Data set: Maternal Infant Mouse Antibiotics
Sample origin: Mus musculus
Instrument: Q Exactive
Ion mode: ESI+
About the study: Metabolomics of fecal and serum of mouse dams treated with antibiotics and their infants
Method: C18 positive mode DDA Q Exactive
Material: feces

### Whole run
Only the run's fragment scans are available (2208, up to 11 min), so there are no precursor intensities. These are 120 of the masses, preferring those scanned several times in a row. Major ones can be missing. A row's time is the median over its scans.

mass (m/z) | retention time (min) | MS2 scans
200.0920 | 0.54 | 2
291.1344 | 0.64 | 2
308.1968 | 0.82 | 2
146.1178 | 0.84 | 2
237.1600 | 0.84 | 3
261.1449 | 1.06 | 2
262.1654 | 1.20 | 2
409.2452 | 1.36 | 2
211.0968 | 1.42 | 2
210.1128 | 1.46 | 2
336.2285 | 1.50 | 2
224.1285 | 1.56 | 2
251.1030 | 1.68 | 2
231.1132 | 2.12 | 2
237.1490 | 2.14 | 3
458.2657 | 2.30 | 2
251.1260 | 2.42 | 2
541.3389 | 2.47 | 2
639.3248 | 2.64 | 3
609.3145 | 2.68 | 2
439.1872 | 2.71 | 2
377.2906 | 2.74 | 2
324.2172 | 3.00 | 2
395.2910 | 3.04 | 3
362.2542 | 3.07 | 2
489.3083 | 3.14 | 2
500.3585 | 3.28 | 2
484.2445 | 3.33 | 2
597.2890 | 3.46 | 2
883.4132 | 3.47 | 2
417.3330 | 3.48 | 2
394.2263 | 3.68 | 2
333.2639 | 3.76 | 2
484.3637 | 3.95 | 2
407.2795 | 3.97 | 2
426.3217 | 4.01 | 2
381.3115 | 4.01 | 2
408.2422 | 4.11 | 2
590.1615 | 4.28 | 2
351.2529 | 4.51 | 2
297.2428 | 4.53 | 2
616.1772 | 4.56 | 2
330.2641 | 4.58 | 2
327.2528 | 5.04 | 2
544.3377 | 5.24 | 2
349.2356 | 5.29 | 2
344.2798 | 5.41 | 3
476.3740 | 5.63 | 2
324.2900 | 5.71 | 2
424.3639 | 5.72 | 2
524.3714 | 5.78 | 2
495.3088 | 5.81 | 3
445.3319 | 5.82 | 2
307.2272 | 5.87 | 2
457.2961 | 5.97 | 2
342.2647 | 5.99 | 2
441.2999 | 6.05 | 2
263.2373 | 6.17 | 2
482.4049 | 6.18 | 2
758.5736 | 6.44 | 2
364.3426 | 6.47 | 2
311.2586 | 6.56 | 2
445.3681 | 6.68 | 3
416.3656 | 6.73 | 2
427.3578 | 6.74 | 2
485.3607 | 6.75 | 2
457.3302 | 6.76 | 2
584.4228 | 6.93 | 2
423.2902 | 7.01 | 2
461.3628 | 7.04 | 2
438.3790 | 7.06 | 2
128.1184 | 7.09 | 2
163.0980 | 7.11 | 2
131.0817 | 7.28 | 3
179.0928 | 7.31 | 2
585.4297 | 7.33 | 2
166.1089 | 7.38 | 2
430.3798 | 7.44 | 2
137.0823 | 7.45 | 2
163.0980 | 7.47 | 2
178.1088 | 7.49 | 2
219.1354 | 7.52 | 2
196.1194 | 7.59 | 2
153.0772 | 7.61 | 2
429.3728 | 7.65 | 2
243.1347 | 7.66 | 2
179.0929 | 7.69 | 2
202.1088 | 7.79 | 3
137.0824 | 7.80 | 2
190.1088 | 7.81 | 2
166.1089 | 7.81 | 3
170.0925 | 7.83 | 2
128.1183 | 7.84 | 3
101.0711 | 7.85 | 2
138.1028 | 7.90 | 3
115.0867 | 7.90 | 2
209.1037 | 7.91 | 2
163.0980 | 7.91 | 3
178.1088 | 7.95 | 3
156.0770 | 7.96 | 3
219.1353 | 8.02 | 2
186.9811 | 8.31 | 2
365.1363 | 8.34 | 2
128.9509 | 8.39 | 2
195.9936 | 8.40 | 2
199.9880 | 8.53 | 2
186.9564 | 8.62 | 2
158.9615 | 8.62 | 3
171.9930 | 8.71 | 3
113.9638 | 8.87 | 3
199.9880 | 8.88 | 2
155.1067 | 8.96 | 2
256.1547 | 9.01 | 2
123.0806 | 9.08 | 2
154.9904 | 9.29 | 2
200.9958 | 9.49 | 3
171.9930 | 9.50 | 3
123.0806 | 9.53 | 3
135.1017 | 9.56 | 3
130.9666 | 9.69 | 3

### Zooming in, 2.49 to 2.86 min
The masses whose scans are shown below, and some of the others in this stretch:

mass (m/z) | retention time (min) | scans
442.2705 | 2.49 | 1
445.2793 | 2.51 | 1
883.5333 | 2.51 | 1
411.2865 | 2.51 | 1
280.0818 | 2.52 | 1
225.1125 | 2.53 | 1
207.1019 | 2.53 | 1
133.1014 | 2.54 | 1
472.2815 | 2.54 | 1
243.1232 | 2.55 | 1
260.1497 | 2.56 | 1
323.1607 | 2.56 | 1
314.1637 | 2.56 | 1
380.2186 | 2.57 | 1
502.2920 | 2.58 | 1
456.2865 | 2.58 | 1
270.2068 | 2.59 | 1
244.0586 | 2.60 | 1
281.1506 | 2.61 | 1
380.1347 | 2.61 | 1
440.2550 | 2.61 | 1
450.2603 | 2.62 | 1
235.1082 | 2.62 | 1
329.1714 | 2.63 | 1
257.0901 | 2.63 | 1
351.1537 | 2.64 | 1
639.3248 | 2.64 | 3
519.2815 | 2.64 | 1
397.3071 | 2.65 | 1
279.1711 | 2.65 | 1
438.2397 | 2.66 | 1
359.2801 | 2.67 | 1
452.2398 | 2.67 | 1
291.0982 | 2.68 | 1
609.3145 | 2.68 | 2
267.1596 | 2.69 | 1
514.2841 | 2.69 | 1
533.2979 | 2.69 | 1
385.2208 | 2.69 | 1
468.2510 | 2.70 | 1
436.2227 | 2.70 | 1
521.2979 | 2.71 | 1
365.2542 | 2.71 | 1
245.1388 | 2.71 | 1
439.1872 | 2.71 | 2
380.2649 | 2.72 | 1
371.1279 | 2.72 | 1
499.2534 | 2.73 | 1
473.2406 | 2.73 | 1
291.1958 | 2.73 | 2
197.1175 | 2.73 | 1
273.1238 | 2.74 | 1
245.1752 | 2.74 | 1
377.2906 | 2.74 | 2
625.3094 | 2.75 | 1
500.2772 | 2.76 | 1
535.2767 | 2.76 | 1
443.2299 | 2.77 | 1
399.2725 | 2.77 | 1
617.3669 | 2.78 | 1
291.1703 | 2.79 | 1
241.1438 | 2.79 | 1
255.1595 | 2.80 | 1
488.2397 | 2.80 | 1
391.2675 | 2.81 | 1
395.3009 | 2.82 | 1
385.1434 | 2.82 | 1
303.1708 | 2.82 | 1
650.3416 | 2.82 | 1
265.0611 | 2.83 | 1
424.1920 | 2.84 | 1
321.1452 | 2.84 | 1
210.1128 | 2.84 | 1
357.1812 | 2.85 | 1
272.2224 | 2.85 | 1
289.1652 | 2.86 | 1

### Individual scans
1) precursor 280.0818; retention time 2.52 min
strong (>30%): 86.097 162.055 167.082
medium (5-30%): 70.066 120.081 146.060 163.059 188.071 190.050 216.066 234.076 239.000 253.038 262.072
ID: Ion C13H14NO6+, likely [M+H]+ of C13H13NO6; structure open.
Assigned peaks:
  70.066 C4H8N+
  120.081 C8H10N+
  146.060 C9H8NO+
  162.055 C9H8NO2+
  188.071 C11H10NO2+ (C2H4O4 lost)
  190.050 C10H8NO3+ (C3H6O3 lost)
  216.066 C12H10NO3+ (CH2O2 + H2O lost)
  234.076 C12H12NO4+ (CH2O2 lost)
  262.072 C13H12NO5+ (H2O lost)

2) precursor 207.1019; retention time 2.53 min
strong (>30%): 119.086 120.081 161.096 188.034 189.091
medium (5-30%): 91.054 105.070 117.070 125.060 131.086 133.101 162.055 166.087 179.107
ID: Precursor loses H2O to 189.091, CO to 179.107, CH2O2 to 161.096, C2H2O3 to 133.101. Small ions: 166.087 C9H12NO2+, 133.101 C10H13+, 131.086 C10H11+, 125.060 C7H9O2+, 119.086 C9H11+, 117.070 C9H9+, 105.070 C8H9+, 91.054 C7H7+. Commonly read as 91.054 (benzyl or tropylium), though other structures fit.

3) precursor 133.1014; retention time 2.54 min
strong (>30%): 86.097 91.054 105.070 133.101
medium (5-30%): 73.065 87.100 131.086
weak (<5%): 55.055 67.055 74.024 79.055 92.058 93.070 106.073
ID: Precursor loses C2H4 to 105.070, C3H6 to 91.054. Small ions: 131.086 C10H11+, 105.070 C8H9+, 93.070 C7H9+, 91.054 C7H7+, 79.055 C6H7+, 67.055 C5H7+. Commonly read as 91.054 (benzyl or tropylium), though other structures fit.

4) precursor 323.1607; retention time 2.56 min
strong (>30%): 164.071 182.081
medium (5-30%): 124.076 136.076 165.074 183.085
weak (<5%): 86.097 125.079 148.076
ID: Ion formula probably C16H23N2O5+.
Assigned peaks:
  124.076 C7H10NO+
  136.076 C8H10NO+
  164.071 C9H10NO2+
  182.081 C9H12NO3+

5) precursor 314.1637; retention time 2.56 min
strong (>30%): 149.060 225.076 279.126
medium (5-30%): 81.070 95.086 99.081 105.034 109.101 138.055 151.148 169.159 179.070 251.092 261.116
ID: Precursor loses H2O + NH3 to 279.126. Small ions: 169.159 C11H21O+, 151.148 C11H19+, 138.055 C7H8NO2+, 109.101 C8H13+, 99.081 C6H11O+, 95.086 C7H11+, 81.070 C6H9+.

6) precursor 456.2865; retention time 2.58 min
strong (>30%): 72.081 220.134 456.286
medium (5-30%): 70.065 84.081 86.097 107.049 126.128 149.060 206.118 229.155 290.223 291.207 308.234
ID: Composition C26H38N3O4+; not identified further. Likely class: Phenols.
Assigned peaks:
  70.065 C4H8N+
  72.081 C4H10N+
  84.081 C5H10N+
  86.097 C5H12N+
  107.049 C7H7O+
  126.128 C8H16N+
  149.060 C9H9O2+
  206.118 C12H16NO2+
  220.134 C13H18NO2+
  229.155 C11H21N2O3+
  290.223 C17H28N3O+
  291.207 C17H27N2O2+
  308.234 C17H30N3O2+
  456.286 precursor

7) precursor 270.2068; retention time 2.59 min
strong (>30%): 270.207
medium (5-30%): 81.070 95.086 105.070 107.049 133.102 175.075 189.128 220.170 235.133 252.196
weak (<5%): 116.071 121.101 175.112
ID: Ion formula probably C15H28NO3+.
Assigned peaks:
  81.070 C6H9+
  95.086 C7H11+
  105.070 C8H9+
  107.049 C7H7O+
  133.102 C10H13+
  175.112 C12H15O+
  189.128 C13H17O+
  220.170 C14H22NO+
  252.196 C15H26NO2+ (H2O lost)
  270.207 precursor

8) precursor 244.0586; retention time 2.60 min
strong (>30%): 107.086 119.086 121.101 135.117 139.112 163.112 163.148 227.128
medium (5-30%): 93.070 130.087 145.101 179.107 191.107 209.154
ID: Composition C11H11NNaO4+; not identified further. Another ion of the same compound would help confirm this. Some main peaks are unassigned, so the spectrum may be mixed.

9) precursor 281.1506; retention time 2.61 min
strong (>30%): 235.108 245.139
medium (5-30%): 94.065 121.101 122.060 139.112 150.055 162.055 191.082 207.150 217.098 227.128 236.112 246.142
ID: Precursor loses C2H6O to 235.108, C2H2O3 to 207.150. Small ions: 139.112 C9H15O+, 122.060 C7H8NO+, 94.065 C6H8N+.

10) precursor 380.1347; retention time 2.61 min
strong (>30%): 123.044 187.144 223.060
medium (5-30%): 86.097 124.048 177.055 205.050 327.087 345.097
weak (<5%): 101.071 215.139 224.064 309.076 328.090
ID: Small ions: 123.044 C7H7O2+, 86.097 C5H12N+.

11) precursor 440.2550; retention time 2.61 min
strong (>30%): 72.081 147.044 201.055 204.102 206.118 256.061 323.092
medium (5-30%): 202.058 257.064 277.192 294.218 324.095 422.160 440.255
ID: Ion C25H34N3O4+, likely [M+H]+ of C25H33N3O4; structure open.
Assigned peaks:
  72.081 C4H10N+
  147.044 C9H7O2+
  201.055 C12H9O3+
  204.102 C12H14NO2+
  206.118 C12H16NO2+
  256.061 C14H10NO4+
  277.192 C16H25N2O2+
  294.218 C16H28N3O2+
  440.255 precursor
Structure candidates for C25H33N3O4 [M+H]+, most likely first:
  0.09 O=C(C=Cc1ccc(O)cc1)NCCCNCCCCNC(=O)CCc1ccc(O)cc1 (in silico)
  0.03 NCCCCN(CCCNC(=O)C=Cc1ccc(O)cc1)C(=O)CCc1ccc(O)cc1 (in silico)
  0.88 other

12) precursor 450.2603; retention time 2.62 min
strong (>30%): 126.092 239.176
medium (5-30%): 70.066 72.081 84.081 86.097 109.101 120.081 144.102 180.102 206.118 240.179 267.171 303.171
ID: Ion formula probably C23H36N3O6+.
Assigned peaks:
  70.066 C4H8N+
  72.081 C4H10N+
  84.081 C5H10N+
  86.097 C5H12N+
  109.101 C8H13+
  120.081 C8H10N+
  126.092 C7H12NO+
  144.102 C7H14NO2+
  180.102 C10H14NO2+
  206.118 C12H16NO2+
  239.176 C13H23N2O2+
  267.171 C14H23N2O3+
  303.171 C17H23N2O3+

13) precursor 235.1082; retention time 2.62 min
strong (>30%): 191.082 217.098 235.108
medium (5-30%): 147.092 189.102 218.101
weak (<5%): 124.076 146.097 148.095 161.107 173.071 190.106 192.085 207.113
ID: Composition C12H15N2O3+; not identified further.
Assigned peaks:
  147.092 C9H11N2+ (C3H4O3 lost)
  189.102 C11H13N2O+ (CH2O2 lost)
  191.082 C10H11N2O2+ (C2H4O lost)
  217.098 C12H13N2O2+ (H2O lost)
  235.108 precursor

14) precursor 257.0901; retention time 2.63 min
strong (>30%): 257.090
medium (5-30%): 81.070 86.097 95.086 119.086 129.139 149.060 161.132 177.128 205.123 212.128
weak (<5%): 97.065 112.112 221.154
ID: Ion C12H14N2NaO3+, likely [M+Na]+ of C12H14N2O3; structure open. Another ion of the same compound would help confirm this.
Assigned peaks:
  81.070 C6H9+
  95.086 C7H11+
  97.065 C6H9O+
  119.086 C9H11+
  149.060 C9H9O2+
  257.090 precursor

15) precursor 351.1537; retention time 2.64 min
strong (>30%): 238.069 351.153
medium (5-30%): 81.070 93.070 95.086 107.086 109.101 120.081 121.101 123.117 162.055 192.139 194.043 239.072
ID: Ion C15H24N2NaO6+, likely [M+Na]+ of C15H24N2O6; structure open. Likely class: Carboxylic acids and derivatives. Another ion of the same compound would help confirm this.
Assigned peaks:
  81.070 C6H9+
  93.070 C7H9+
  95.086 C7H11+
  107.086 C8H11+
  109.101 C8H13+
  120.081 C8H10N+
  123.117 C9H15+
  162.055 C9H8NO2+
  192.139 C12H18NO+
  194.043 C7H9NNaO4+
  238.069 C9H13NNaO5+
  351.153 precursor

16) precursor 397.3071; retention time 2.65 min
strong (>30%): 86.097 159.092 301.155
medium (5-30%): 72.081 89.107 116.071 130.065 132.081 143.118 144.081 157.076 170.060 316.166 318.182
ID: Ion C22H41N2O4+, likely [M+H]+ of C22H40N2O4; structure open. This scan alone may not settle the call.
Assigned peaks:
  72.081 C4H10N+
  86.097 C5H12N+
  89.107 C4H13N2+
  116.071 C5H10NO2+
  130.065 C9H8N+
  132.081 C9H10N+
  143.118 C7H15N2O+
  144.081 C10H10N+
  157.076 C10H9N2+
  159.092 C10H11N2+
  170.060 C11H8NO+

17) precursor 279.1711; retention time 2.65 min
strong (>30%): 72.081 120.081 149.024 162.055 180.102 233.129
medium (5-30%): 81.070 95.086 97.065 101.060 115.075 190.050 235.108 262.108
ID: Ion formula probably C15H23N2O3+. Likely class: Carboxylic acids and derivatives.
Assigned peaks:
  72.081 C4H10N+
  81.070 C6H9+
  95.086 C7H11+
  97.065 C6H9O+
  101.060 C5H9O2+
  115.075 C6H11O2+
  120.081 C8H10N+
  149.024 C8H5O3+
  162.055 C9H8NO2+
  180.102 C10H14NO2+ (C5H9NO lost)
  233.129 C13H17N2O2+ (C2H6O lost)
  235.108 C12H15N2O3+ (C3H8 lost)
Structure candidates for C15H22N2O3 [M+H]+, most likely first:
  0.35 COC(=O)C(Cc1ccccc1)NC(=O)C(N)C(C)C
  0.65 other

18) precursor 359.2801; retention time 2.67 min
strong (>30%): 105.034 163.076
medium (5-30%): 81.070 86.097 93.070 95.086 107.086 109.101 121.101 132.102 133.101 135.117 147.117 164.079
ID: Small ions: 147.117 C11H15+, 135.117 C10H15+, 133.101 C10H13+, 132.102 C6H14NO2+, 109.101 C8H13+, 107.086 C8H11+, 95.086 C7H11+, 93.070 C7H9+, 86.097 C5H12N+, 81.070 C6H9+. Commonly read as 86.097 (leucine or isoleucine immonium), though other structures fit.

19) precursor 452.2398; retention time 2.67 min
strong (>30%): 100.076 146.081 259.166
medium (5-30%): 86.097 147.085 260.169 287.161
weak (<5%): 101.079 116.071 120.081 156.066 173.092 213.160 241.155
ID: Ion C22H34N3O7+, likely [M+H]+ of C22H33N3O7; structure open. Likely class: Carboxylic acids and derivatives.
Assigned peaks:
  86.097 C5H12N+
  100.076 C5H10NO+
  146.081 C6H12NO3+
  241.155 C12H21N2O3+
  259.166 C12H23N2O4+
  287.161 C13H23N2O5+

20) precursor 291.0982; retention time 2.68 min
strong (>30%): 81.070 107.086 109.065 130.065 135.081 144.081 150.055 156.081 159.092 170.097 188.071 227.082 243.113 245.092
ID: Ion C14H15N2O5+, likely [M+H]+ of C14H14N2O5; structure open.
Assigned peaks:
  81.070 C6H9+
  107.086 C8H11+
  109.065 C7H9O+
  130.065 C9H8N+
  135.081 C9H11O+
  144.081 C10H10N+
  150.055 C8H8NO2+
  156.081 C11H10N+
  159.092 C10H11N2+
  170.097 C12H12N+
  188.071 C11H10NO2+
  227.082 C13H11N2O2+ (CH2O2 + H2O lost)
  245.092 C13H13N2O3+ (CH2O2 lost)
Structure candidates for C14H14N2O5 [M+H]+, most likely first:
  0.11 Malonyltryptophan, O=C(O)CC(=O)NC(Cc1c[nH]c2ccccc12)C(=O)O
  0.03 O=C(CO)C(=O)NC(Cc1c[nH]c2ccccc12)C(=O)O (in silico)
  0.86 other

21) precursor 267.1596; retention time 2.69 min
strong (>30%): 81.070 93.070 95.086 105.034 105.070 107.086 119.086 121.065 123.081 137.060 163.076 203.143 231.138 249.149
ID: Ion C15H23O4+, likely [M+H]+ of C15H22O4; structure open. Likely class: Prenol lipids.
Assigned peaks:
  81.070 C6H9+
  93.070 C7H9+
  95.086 C7H11+
  105.034 C7H5O+
  105.070 C8H9+
  107.086 C8H11+
  119.086 C9H11+
  121.065 C8H9O+
  123.081 C8H11O+
  137.060 C8H9O2+
  163.076 C10H11O2+
  203.143 C14H19O+ (CH2O2 + H2O lost)
  231.138 C15H19O2+ (2 H2O lost)
  249.149 C15H21O3+ (H2O lost)

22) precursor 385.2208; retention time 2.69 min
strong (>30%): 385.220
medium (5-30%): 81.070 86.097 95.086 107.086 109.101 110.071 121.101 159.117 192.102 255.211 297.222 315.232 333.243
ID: Small ions: 159.117 C12H15+, 110.071 C5H8N3+, 109.101 C8H13+, 107.086 C8H11+, 95.086 C7H11+, 86.097 C5H12N+, 81.070 C6H9+. Commonly read as 110.071 (histidine immonium), 86.097 (leucine or isoleucine immonium), though other structures fit.

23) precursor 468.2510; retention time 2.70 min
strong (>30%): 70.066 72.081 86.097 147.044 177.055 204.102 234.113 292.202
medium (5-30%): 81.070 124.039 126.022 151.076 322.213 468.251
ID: Ion C26H34N3O5+, likely [M+H]+ of C26H33N3O5; structure open.
Assigned peaks:
  70.066 C4H8N+
  72.081 C4H10N+
  81.070 C6H9+
  86.097 C5H12N+
  124.039 C6H6NO2+
  147.044 C9H7O2+
  151.076 C9H11O2+
  177.055 C10H9O3+
  204.102 C12H14NO2+
  234.113 C13H16NO3+
  292.202 C16H26N3O2+
  322.213 C17H28N3O3+
  468.251 precursor
Structure candidates for C26H33N3O5 [M+H]+, most likely first:
  0.06 COc1cc(C=CC(=O)N(CCCCN)CCCNC(=O)C=Cc2ccc(O)cc2)ccc1O
  0.05 COc1cc(C=CC(=O)NCCCN(CCCCN)C(=O)C=Cc2ccc(O)cc2)ccc1O
  0.04 COc1cc(C=CC(=O)N(CCCN)CCCCNC(=O)C=Cc2ccc(O)cc2)ccc1O
  0.04 COc1cc(C=CC(=O)NCCCNCCCCNC(=O)C=Cc2ccc(O)cc2)ccc1O
  0.81 other

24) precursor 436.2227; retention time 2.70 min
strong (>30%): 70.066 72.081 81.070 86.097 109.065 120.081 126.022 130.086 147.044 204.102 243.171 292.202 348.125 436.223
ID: Ion formula probably C25H30N3O4+. This scan alone may not settle the call.
Assigned peaks:
  70.066 C4H8N+
  72.081 C4H10N+
  81.070 C6H9+
  86.097 C5H12N+
  109.065 C7H9O+
  120.081 C8H10N+
  130.086 C6H12NO2+
  147.044 C9H7O2+
  204.102 C12H14NO2+
  243.171 C12H23N2O3+
  436.223 precursor

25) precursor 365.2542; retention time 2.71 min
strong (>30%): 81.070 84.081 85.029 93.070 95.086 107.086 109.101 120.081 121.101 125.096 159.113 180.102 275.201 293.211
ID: Small ions: 159.113 C7H15N2O2+, 125.096 C8H13O+, 120.081 C8H10N+, 109.101 C8H13+, 107.086 C8H11+, 95.086 C7H11+, 93.070 C7H9+, 85.029 C4H5O2+, 84.081 C5H10N+, 81.070 C6H9+. Commonly read as 120.081 (phenylalanine immonium), 84.081 (lysine or pipecolate immonium), though other structures fit.

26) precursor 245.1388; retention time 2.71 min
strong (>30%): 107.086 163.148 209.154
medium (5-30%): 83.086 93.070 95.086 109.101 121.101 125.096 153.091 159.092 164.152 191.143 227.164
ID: Ion formula probably C12H21O5+.

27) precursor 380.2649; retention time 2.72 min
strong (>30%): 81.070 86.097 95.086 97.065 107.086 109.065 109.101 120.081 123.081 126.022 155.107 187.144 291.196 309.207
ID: Ion formula probably C18H38NO7+.
Assigned peaks:
  81.070 C6H9+
  95.086 C7H11+
  97.065 C6H9O+
  107.086 C8H11+
  109.065 C7H9O+
  109.101 C8H13+
  123.081 C8H11O+
  155.107 C9H15O2+
  291.196 C18H27O3+
  309.207 C18H29O4+

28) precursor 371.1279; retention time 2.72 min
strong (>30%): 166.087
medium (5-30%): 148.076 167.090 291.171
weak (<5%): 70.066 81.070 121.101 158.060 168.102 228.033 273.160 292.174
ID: Precursor loses SO3 to 291.171. Small ions: 166.087 C9H12NO2+. Candidate ion formulas, none certain: C16H23N2O6S+ 0.46.

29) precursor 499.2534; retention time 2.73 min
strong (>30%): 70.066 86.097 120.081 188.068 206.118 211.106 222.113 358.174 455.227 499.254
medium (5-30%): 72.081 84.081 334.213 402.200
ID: Ion C24H36N4NaO6+, likely [M+Na]+ of C24H36N4O6; structure open. This scan alone may not settle the call.
Assigned peaks:
  70.066 C4H8N+
  72.081 C4H10N+
  84.081 C5H10N+
  86.097 C5H12N+
  120.081 C8H10N+
  188.068 C9H11NNaO2+
  206.118 C12H16NO2+
  211.106 C8H16N2NaO3+
  222.113 C12H16NO3+
  334.213 C18H28N3O3+
  358.174 C17H25N3NaO4+
  402.200 C19H29N3NaO5+ (C5H7NO lost)
  455.227 C22H32N4NaO5+ (C2H4O lost)
  499.254 precursor
Structure candidates for C24H36N4O6 [M+Na]+, most likely first:
  0.08 CCC(C)C(N)C(=O)NC(C(=O)NC(Cc1ccccc1)C(=O)N1CCCC1C(=O)O)C(C)O (in silico)
  0.03 CCC(C)C(NC(=O)C(N)C(C)O)C(=O)NC(Cc1ccccc1)C(=O)N1CCCC1C(=O)O (in silico)
  0.89 other

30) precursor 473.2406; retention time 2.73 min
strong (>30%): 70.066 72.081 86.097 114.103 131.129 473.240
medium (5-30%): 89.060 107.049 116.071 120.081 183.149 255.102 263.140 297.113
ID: Ion C24H33N4O6+, likely [M+H]+ of C24H32N4O6; structure open. This scan alone may not settle the call.
Assigned peaks:
  70.066 C4H8N+
  72.081 C4H10N+
  86.097 C5H12N+
  107.049 C7H7O+
  114.103 C5H12N3+
  116.071 C5H10NO2+
  120.081 C8H10N+
  131.129 C5H15N4+
  183.149 C10H19N2O+
  255.102 C16H15O3+
  263.140 C14H19N2O3+
  297.113 C18H17O4+
  473.240 precursor

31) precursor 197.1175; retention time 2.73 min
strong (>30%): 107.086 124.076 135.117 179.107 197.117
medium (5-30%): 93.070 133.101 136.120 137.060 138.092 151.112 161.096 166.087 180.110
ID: [M+H]+ of C11H16O3, probably Loliolide, CC1(C)CC(O)CC2(C)OC(=O)C=C12. Likely class: Benzofurans.
Assigned peaks:
  93.070 C7H9+
  107.086 C8H11+ (C3H6O3 lost)
  133.101 C10H13+ (CH2O2 + H2O lost)
  135.117 C10H15+ (CH2O3 lost)
  137.060 C8H9O2+ (C3H8O lost)
  151.112 C10H15O+ (CH2O2 lost)
  161.096 C11H13O+ (2 H2O lost)
  179.107 C11H15O2+ (H2O lost)
  197.117 precursor
Structure candidates for C11H16O3 [M+H]+, most likely first:
  0.83 Loliolide, CC1(C)CC(O)CC2(C)OC(=O)C=C12
  0.17 other

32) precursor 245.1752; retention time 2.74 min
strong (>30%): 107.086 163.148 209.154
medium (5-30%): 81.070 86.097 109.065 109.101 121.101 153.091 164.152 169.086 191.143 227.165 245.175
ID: Precursor loses H2O to 227.165, 2 H2O to 209.154, 3 H2O to 191.143. Small ions: 109.101 C8H13+, 86.097 C5H12N+, 81.070 C6H9+. Commonly read as 86.097 (leucine or isoleucine immonium), though other structures fit.

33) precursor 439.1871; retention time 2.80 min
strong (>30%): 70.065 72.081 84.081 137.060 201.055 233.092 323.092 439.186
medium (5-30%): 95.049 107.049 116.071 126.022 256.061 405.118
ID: Ion formula probably C24H27N2O6+.
Assigned peaks:
  70.065 C4H8N+
  72.081 C4H10N+
  84.081 C5H10N+
  95.049 C6H7O+
  107.049 C7H7O+
  116.071 C5H10NO2+
  137.060 C8H9O2+
  201.055 C12H9O3+
  233.092 C12H13N2O3+
  256.061 C14H10NO4+
  323.092 C19H15O5+
  439.186 precursor

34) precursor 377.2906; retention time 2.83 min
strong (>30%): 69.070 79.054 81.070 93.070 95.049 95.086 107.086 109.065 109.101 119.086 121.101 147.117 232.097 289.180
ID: Small ions: 147.117 C11H15+, 119.086 C9H11+, 109.101 C8H13+, 109.065 C7H9O+, 107.086 C8H11+, 95.086 C7H11+, 95.049 C6H7O+, 93.070 C7H9+, 81.070 C6H9+, 79.054 C6H7+, 69.070 C5H9+.

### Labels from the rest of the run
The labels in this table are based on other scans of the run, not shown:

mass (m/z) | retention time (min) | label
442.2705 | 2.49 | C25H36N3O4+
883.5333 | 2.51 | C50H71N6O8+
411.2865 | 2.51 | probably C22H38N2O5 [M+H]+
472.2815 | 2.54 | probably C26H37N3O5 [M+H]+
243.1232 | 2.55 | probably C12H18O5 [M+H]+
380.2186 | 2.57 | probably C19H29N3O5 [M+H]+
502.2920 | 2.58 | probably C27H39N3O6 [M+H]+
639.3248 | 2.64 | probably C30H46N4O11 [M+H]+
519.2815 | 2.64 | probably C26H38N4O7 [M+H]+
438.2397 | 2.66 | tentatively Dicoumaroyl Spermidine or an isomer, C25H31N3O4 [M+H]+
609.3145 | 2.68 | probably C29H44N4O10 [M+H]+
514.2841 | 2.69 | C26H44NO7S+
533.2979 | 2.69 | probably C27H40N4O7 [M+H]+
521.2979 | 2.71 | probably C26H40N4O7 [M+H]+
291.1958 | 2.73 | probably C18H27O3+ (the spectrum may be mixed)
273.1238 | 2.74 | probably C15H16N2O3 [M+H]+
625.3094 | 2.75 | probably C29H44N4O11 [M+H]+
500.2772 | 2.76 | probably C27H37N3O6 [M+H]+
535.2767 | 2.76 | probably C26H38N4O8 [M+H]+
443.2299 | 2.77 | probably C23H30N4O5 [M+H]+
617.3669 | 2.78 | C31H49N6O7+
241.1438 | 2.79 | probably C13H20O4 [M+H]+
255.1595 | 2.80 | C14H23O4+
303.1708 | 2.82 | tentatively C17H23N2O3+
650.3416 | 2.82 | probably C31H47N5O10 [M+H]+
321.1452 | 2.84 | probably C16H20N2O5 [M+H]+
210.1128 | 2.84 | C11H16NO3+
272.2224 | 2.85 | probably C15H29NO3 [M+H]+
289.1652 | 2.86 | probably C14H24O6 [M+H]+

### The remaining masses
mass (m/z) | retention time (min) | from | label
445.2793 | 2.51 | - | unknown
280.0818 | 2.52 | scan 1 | probably C13H13NO6 [M+H]+
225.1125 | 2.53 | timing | probably [M+H-H2O]+ of the molecule that gives 243.1232 (C12H18O5)
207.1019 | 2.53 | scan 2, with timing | probably [M+H-2H2O]+ of the molecule that gives 243.1232 (C12H18O5)
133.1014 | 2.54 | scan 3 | unknown
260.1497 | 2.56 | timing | probably [M+NH4]+ of the molecule that gives 243.1232 (C12H18O5)
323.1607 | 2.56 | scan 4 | tentatively C16H23N2O5+
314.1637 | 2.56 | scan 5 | unknown
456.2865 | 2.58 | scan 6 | C26H38N3O4+
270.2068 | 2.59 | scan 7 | tentatively C15H28NO3+
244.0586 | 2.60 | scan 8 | probably C11H11NNaO4+ (the spectrum may be mixed)
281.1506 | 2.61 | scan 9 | unknown
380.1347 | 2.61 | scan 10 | unknown
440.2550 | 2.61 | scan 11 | probably C25H33N3O4 [M+H]+
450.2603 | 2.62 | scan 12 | tentatively C23H36N3O6+
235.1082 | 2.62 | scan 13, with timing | probably [M+H]+ of the molecule that gives 257.0901 (C12H14N2O3)
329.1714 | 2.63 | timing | probably [M+H]+ of the molecule that gives 351.1537 (C15H24N2O6)
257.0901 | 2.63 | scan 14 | probably C12H14N2O3 [M+Na]+
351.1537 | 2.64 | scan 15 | probably C15H24N2O6 [M+Na]+
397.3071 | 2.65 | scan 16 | probably C22H40N2O4 [M+H]+
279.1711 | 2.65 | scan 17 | tentatively C15H23N2O3+
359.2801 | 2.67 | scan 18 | unknown
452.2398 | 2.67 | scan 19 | probably C22H33N3O7 [M+H]+
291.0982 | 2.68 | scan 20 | probably C14H14N2O5 [M+H]+
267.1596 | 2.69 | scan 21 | probably C15H22O4 [M+H]+
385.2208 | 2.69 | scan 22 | unknown
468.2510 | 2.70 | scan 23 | probably C26H33N3O5 [M+H]+
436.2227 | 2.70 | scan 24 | tentatively C25H30N3O4+
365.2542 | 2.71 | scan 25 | unknown
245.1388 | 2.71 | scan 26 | tentatively C12H21O5+
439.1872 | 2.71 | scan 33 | tentatively C24H27N2O6+
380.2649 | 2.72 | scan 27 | tentatively C18H38NO7+
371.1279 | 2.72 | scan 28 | unknown
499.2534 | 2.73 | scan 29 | probably C24H36N4O6 [M+Na]+
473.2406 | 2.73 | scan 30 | probably C24H32N4O6 [M+H]+
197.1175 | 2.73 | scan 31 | likely Loliolide, C11H16O3 [M+H]+
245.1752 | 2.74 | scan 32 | unknown
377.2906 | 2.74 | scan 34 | unknown
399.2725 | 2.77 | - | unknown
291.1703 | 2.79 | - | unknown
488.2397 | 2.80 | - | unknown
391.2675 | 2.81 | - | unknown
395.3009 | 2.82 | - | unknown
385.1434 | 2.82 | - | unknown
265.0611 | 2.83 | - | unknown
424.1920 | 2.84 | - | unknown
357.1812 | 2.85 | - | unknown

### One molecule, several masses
- At 2.55 min, 4 masses probably come from one molecule, C12H18O5: 243.1232 [M+H]+, 260.1497 [M+NH4]+, 225.1125 [M+H-H2O]+ and 207.1019 [M+H-2H2O]+.
- At 2.63 min, 2 masses probably come from one molecule, C12H14N2O3: 257.0901 [M+Na]+ and 235.1082 [M+H]+.
- At 2.64 min, 2 masses probably come from one molecule, C15H24N2O6: 351.1537 [M+Na]+ and 329.1714 [M+H]+.